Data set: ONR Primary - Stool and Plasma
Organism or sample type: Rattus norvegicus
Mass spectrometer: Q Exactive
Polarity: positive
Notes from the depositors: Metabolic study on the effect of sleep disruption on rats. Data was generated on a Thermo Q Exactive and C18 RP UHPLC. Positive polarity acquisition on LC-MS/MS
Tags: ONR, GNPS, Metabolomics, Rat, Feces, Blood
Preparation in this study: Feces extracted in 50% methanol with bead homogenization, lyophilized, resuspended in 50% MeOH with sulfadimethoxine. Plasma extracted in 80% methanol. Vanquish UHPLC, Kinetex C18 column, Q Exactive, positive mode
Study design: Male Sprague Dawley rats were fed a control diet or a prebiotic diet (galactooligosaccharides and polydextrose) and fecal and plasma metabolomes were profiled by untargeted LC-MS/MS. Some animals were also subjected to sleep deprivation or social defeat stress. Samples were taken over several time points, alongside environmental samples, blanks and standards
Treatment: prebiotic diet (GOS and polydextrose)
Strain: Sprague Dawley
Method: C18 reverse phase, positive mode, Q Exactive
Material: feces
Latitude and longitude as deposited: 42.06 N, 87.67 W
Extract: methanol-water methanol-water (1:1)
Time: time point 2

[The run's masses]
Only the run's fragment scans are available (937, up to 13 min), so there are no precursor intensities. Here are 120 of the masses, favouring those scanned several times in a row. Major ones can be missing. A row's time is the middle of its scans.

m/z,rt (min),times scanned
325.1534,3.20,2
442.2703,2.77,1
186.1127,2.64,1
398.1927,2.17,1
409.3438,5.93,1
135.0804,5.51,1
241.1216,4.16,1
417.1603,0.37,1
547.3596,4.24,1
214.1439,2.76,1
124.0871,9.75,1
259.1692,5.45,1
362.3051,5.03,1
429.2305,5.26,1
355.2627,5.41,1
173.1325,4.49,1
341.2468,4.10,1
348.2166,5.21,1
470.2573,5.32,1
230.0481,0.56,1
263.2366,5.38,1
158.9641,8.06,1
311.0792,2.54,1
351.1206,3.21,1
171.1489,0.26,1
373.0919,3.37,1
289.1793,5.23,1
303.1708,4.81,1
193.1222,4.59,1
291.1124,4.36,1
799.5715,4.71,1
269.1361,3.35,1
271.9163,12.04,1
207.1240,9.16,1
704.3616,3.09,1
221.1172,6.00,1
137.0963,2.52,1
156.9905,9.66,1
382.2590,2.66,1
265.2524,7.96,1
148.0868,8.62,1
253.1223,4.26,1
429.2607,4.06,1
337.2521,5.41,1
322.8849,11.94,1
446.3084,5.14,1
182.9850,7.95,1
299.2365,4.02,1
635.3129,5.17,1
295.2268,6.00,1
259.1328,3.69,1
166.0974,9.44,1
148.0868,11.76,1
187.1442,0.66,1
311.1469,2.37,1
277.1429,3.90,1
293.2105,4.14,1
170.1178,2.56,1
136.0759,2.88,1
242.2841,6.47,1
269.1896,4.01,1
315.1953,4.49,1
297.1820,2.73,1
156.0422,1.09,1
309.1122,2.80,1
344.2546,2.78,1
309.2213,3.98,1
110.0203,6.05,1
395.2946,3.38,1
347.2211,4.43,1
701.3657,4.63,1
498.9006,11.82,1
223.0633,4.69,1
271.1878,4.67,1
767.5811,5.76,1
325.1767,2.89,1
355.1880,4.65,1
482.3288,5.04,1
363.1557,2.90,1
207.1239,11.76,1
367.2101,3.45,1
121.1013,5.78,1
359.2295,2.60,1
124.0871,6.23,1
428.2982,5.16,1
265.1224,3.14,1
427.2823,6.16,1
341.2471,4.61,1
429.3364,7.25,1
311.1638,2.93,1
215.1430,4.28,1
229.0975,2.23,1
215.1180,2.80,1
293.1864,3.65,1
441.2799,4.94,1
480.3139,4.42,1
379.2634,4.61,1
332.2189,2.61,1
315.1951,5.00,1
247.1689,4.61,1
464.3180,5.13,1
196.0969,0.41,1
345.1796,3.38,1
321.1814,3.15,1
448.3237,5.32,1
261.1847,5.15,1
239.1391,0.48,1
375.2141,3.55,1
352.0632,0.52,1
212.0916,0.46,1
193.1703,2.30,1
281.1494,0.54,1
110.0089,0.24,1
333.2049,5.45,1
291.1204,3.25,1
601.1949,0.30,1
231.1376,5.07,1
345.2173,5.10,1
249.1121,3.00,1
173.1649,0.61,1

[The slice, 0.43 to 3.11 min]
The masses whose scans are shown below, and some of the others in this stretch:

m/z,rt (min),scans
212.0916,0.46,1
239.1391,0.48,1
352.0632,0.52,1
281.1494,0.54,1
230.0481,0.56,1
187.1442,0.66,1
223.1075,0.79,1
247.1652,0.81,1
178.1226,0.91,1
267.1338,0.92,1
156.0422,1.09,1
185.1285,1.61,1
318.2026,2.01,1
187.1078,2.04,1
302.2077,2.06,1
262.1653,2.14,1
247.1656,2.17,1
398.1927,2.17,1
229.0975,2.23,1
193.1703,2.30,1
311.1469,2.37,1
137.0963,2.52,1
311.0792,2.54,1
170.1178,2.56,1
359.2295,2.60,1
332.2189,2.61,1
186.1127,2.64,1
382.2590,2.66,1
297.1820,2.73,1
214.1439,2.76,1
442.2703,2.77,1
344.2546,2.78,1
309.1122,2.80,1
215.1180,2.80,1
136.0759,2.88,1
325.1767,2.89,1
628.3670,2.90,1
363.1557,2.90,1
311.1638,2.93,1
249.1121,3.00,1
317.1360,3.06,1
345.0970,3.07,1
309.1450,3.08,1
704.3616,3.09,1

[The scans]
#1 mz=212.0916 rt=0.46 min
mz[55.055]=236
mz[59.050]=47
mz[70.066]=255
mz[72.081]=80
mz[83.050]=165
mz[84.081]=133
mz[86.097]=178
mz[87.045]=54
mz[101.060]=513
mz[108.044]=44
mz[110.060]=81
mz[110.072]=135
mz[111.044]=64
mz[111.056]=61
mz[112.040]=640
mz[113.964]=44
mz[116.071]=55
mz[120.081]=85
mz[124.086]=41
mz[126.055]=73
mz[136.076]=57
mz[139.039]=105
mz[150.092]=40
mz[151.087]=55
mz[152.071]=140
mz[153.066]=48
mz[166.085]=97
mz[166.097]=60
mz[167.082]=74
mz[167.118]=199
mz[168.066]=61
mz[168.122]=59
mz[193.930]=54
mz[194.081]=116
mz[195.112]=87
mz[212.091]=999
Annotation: Ion C10H14NO4+, likely [M+H]+ of C10H13NO4; structure open. Estimated probability 0.81.
Annotated peaks: 55.055 C4H7+; 59.050 C3H7O+; 70.066 C4H8N+; 72.081 C4H10N+; 83.050 C5H7O+; 84.081 C5H10N+; 87.045 C4H7O2+; 101.060 C5H9O2+; 108.044 C6H6NO+; 110.060 C6H8NO+; 111.044 C6H7O2+; 112.040 C5H6NO2+; 116.071 C5H10NO2+; 120.081 C8H10N+; 126.055 C6H8NO2+; 136.076 C8H10NO+; 139.039 C7H7O3+; 150.092 C9H12NO+; 152.071 C8H10NO2+; 168.066 C8H10NO3+; 194.081 C10H12NO3+; 212.091 precursor

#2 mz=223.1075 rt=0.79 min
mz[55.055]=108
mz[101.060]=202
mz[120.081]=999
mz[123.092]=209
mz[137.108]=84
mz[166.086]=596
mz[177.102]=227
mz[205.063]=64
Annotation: [M+H]+ of C11H14N2O3: Glycyl-phenylalanine, NCC(=O)NC(Cc1ccccc1)C(=O)O, or an isomer much like it. Estimated probability 0.91. Likely class: Carboxylic acids and derivatives.
Annotated peaks: 55.055 C4H7+; 101.060 C5H9O2+; 120.081 C8H10N+; 123.092 C7H11N2+; 137.108 C8H13N2+; 166.086 C9H12NO2+; 177.102 C10H13N2O+

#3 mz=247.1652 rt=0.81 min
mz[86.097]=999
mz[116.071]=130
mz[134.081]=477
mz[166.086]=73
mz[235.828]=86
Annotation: Ion C11H23N2O4+, likely [M+H]+ of C11H22N2O4; structure open. Estimated probability 0.94. Likely class: Carboxylic acids and derivatives.
Possible structures for C11H22N2O4 [M+H]+ (probability): CCOC(=O)C(CO)NC(=O)C(N)CC(C)C (in silico) (0.15); none of these (0.85)
Annotated peaks: 86.097 C5H12N+; 116.071 C5H10NO2+; 134.081 C5H12NO3+; 166.086 C9H12NO2+

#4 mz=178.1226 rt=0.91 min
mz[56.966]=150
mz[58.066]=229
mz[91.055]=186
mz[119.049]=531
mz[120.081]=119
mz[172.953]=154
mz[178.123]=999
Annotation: Composition C11H16NO+; not identified further. Estimated probability 1.00.
Possible structures for C11H16NO [M]+ (probability): (3-formylphenyl)methyl-trimethylazanium, C[N+](C)(C)Cc1cccc(C=O)c1 (0.34); (2-formylphenyl)methyl-trimethylazanium, C[N+](C)(C)Cc1ccccc1C=O (0.27); trimethyl(phenacyl)azanium, C[N+](C)(C)CC(=O)c1ccccc1 (0.16); (4-formylphenyl)methyl-trimethylazanium, C[N+](C)(C)Cc1ccc(C=O)cc1 (0.04); none of these (0.19)
Annotated peaks: 58.066 C3H8N+; 91.055 C7H7+; 119.049 C8H7O+; 120.081 C8H10N+; 178.123 precursor

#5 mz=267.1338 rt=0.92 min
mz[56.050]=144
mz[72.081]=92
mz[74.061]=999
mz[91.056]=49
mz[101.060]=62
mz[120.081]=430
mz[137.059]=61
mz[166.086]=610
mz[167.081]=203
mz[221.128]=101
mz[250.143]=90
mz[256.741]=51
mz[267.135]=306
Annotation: [M+H]+ of C13H18N2O4. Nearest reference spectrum H-Thr-Phe-OH, CC(O)C(N)C(=O)NC(Cc1ccccc1)C(=O)O; the fit is partial, so an isomer is as likely.
Annotated peaks: 56.050 C3H6N+; 72.081 C4H10N+; 74.061 C3H8NO+; 120.081 C8H10N+; 137.059 C8H9O2+; 166.086 C9H12NO2+; 221.128 C12H17N2O2+; 267.135 precursor

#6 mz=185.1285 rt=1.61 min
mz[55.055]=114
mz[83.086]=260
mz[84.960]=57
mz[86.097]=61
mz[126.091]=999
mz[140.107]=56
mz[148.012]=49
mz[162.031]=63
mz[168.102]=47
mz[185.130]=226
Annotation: Composition C9H17N2O2+; not identified further. Estimated probability 0.94.
Annotated peaks: 55.055 C4H7+; 83.086 C6H11+; 86.097 C5H12N+; 126.091 C7H12NO+; 140.107 C8H14NO+; 168.102 C9H14NO2+; 185.130 precursor

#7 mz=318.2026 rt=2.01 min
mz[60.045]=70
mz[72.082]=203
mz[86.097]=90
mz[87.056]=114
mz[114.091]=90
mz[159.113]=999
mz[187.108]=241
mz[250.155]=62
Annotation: Ion C14H28N3O5+, likely [M+H]+ of C14H27N3O5; structure open. Estimated probability 1.00. Likely class: Carboxylic acids and derivatives.
Possible structures for C14H27N3O5 [M+H]+ (probability): Ser-Val-Leu, CC(C)CC(NC(=O)C(NC(=O)C(N)CO)C(C)C)C(=O)O (0.15); Ser-Val-Ile, CCC(C)C(NC(=O)C(NC(=O)C(N)CO)C(C)C)C(=O)O (0.12); none of these (0.73)
Annotated peaks: 60.045 C2H6NO+; 72.082 C4H10N+; 86.097 C5H12N+; 87.056 C3H7N2O+; 114.091 C6H12NO+; 159.113 C7H15N2O2+; 187.108 C8H15N2O3+; 250.155 C13H20N3O2+

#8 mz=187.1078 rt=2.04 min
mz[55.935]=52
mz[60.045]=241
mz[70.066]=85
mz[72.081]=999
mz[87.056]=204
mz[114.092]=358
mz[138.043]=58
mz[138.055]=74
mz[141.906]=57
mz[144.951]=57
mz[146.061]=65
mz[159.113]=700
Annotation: Composition C8H15N2O3+; not identified further. Estimated probability 1.00. Likely class: Carboxylic acids and derivatives.
Possible structures for C8H14N2O3 [M+H]+ (probability): 3-(hydroxymethyl)-6-propan-2-ylpiperazine-2,5-dione, CC(C)C1NC(=O)C(CO)NC1=O (0.33); none of these (0.67)
Annotated peaks: 60.045 C2H6NO+; 70.066 C4H8N+; 72.081 C4H10N+; 87.056 C3H7N2O+; 114.092 C6H12NO+; 138.055 C7H8NO2+; 159.113 C7H15N2O2+

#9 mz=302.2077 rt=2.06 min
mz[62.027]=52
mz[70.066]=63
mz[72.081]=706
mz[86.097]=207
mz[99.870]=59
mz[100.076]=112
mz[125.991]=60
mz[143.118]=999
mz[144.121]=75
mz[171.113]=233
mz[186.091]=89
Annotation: Ion C14H28N3O4+, likely [M+H]+ of C14H27N3O4; structure open. Estimated probability 0.97.
Possible structures for C14H27N3O4 [M+H]+ (probability): Ala-Val-Ile, CCC(C)C(NC(=O)C(NC(=O)C(C)N)C(C)C)C(=O)O (0.17); Ala-Val-Leu, CC(C)CC(NC(=O)C(NC(=O)C(C)N)C(C)C)C(=O)O (0.12); none of these (0.71)
Annotated peaks: 70.066 C4H8N+; 72.081 C4H10N+; 86.097 C5H12N+; 100.076 C5H10NO+; 143.118 C7H15N2O+; 171.113 C8H15N2O2+

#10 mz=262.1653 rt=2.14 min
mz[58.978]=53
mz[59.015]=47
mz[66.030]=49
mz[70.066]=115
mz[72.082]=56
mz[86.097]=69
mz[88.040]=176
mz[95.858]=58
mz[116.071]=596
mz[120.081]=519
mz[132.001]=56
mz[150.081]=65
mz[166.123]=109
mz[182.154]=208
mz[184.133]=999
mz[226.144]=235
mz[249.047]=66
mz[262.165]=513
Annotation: Ion C12H24NO5+, likely [M+H]+ of C12H23NO5; structure open. Estimated probability 0.97.
Annotated peaks: 70.066 C4H8N+; 72.082 C4H10N+; 86.097 C5H12N+; 88.040 C3H6NO2+; 116.071 C5H10NO2+; 120.081 C8H10N+; 166.123 C10H16NO+; 182.154 C11H20NO+; 184.133 C10H18NO2+; 226.144 C12H20NO3+; 262.165 precursor

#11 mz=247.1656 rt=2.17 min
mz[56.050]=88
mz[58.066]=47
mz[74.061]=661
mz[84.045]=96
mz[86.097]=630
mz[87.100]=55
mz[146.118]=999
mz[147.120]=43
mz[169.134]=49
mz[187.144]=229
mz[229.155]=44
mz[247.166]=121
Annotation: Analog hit: Thr-Ile | CCC(C)C(NC(=O)C(N)C(C)O)C(=O)O | [M+H]+ | delta +14.0157 | +CH2. That gives C11H22N2O4 ([M+H]+). Probably one more CH2 (methylated form or homolog); the site is not known. Treat the relationship as a lead only.
Annotated peaks: 56.050 C3H6N+; 58.066 C3H8N+; 74.061 C3H8NO+; 84.045 C4H6NO+; 86.097 C5H12N+; 146.118 C7H16NO2+; 169.134 C9H17N2O+; 187.144 C9H19N2O2+; 229.155 C11H21N2O3+; 247.166 precursor

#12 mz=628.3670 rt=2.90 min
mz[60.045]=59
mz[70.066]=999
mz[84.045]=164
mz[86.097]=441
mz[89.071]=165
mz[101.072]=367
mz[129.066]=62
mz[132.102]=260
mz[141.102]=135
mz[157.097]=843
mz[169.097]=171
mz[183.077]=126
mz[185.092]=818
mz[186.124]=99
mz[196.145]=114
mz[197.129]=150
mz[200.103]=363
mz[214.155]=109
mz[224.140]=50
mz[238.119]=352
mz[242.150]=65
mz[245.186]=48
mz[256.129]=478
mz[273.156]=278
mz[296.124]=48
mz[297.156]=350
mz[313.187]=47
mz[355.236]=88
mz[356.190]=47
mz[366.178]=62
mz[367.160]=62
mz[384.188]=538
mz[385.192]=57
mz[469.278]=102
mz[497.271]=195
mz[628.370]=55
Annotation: Ion C28H50N7O9+, likely [M+H]+ of C28H49N7O9; structure open. Estimated probability 0.96. Likely class: Polypeptides.
Annotated peaks: 60.045 C2H6NO+; 70.066 C4H8N+; 84.045 C4H6NO+; 86.097 C5H12N+; 89.071 C3H9N2O+; 101.072 C4H9N2O+; 129.066 C5H9N2O2+; 132.102 C6H14NO2+; 141.102 C7H13N2O+; 157.097 C7H13N2O2+; 169.097 C8H13N2O2+; 183.077 C8H11N2O3+; 185.092 C8H13N2O3+; 186.124 C8H16N3O2+; 196.145 C10H18N3O+; 197.129 C10H17N2O2+; 200.103 C8H14N3O3+; 214.155 C10H20N3O2+; 224.140 C11H18N3O2+; 238.119 C11H16N3O3+; 242.150 C11H20N3O3+; 245.186 C12H25N2O3+; 256.129 C11H18N3O4+; 273.156 C11H21N4O4+; 296.124 C13H18N3O5+; 384.188 C16H26N5O6+; 469.278 C21H37N6O6+; 497.271 C22H37N6O7+; 628.370 precursor

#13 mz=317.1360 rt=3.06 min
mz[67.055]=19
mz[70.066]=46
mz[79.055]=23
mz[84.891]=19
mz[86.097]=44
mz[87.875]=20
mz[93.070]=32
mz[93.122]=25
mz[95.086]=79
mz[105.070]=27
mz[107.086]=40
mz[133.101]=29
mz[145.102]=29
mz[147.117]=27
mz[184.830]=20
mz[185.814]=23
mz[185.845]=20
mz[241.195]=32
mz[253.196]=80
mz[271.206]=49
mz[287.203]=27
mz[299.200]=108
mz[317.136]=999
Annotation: Small ions: 147.117 C11H15+, 145.102 C11H13+, 133.101 C10H13+, 105.070 C8H9+, 95.086 C7H11+, 93.070 C7H9+, 86.097 C5H12N+, 79.055 C6H7+, 70.066 C4H8N+, 67.055 C5H7+. No formula scored well. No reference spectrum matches.

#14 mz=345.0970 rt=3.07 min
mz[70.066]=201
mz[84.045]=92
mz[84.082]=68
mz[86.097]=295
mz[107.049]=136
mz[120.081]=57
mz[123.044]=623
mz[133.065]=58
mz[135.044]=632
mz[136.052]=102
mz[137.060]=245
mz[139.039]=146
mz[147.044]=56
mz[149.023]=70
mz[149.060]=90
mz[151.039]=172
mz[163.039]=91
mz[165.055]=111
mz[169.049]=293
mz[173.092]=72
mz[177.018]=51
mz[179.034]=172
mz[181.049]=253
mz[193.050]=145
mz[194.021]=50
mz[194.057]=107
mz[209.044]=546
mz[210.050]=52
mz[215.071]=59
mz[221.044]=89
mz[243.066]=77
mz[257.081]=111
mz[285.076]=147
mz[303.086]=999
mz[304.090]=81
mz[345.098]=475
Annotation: Formula C18H16O7 ([M+H]+), rings plus double bonds: 11. No structure assigned.
Annotated peaks: 107.049 C7H7O+; 123.044 C7H7O2+; 133.065 C9H9O+; 135.044 C8H7O2+; 136.052 C8H8O2+•; 137.060 C8H9O2+; 139.039 C7H7O3+; 147.044 C9H7O2+; 149.023 C8H5O3+; 149.060 C9H9O2+; 151.039 C8H7O3+; 163.039 C9H7O3+; 165.055 C9H9O3+; 169.049 C8H9O4+; 177.018 C9H5O4+; 179.034 C9H7O4+; 181.049 C9H9O4+; 193.050 C10H9O4+; 194.057 C10H10O4+•; 209.044 C10H9O5+; 215.071 C13H11O3+; 221.044 C11H9O5+; 243.066 C14H11O4+; 257.081 C15H13O4+; 285.076 C16H13O5+; 303.086 C16H15O6+; 345.098 precursor

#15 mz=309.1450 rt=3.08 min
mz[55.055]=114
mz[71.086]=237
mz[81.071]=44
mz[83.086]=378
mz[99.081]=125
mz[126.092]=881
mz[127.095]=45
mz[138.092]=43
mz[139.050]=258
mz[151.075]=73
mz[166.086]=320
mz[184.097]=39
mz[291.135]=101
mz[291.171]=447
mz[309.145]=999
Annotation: Ion C15H21N2O5+, likely [M+H]+ of C15H20N2O5; structure open. This scan alone may not settle the call. Estimated probability 0.87.
Annotated peaks: 55.055 C4H7+; 71.086 C5H11+; 81.071 C6H9+; 83.086 C6H11+; 99.081 C6H11O+; 126.092 C7H12NO+; 138.092 C8H12NO+; 139.050 C6H7N2O2+; 151.075 C9H11O2+; 166.086 C9H12NO2+; 184.097 C9H14NO3+; 291.135 C15H19N2O4+; 309.145 precursor

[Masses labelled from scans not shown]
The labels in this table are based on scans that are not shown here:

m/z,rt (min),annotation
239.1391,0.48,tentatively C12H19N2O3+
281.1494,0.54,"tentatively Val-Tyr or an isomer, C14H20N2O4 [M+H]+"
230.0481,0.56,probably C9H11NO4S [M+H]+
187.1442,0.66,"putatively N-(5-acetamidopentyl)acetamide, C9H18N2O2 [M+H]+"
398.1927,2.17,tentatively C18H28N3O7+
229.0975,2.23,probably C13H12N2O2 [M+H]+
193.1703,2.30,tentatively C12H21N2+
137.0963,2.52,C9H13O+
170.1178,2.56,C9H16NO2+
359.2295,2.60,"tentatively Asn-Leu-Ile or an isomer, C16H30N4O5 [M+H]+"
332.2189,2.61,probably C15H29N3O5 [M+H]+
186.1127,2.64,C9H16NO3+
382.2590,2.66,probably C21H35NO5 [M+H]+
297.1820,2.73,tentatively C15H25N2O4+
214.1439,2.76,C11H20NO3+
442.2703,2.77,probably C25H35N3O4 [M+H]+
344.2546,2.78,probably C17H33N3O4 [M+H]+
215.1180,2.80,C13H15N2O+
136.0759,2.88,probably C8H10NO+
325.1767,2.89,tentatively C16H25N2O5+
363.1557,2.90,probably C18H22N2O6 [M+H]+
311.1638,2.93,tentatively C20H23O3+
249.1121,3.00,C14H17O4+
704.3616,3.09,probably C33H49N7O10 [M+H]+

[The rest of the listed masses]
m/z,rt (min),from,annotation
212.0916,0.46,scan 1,probably C10H13NO4 [M+H]+
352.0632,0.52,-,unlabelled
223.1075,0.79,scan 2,"Glycyl-phenylalanine or an isomer, C11H14N2O3 [M+H]+"
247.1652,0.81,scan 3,probably C11H22N2O4 [M+H]+
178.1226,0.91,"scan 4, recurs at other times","C11H16NO+ (perhaps background, or a peak's tail)"
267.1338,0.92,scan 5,"tentatively H-Thr-Phe-OH or an isomer, C13H18N2O4 [M+H]+"
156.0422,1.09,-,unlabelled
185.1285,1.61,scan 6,C9H17N2O2+
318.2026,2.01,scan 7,probably C14H27N3O5 [M+H]+
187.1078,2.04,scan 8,C8H15N2O3+
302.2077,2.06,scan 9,probably C14H27N3O4 [M+H]+
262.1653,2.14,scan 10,probably C12H23NO5 [M+H]+
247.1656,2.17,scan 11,probably C11H22N2O4 [M+H]+
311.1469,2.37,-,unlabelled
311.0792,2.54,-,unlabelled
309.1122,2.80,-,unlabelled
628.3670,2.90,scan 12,probably C28H49N7O9 [M+H]+
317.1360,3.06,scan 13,unlabelled
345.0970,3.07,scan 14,probably C18H16O7 [M+H]+
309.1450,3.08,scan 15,probably C15H20N2O5 [M+H]+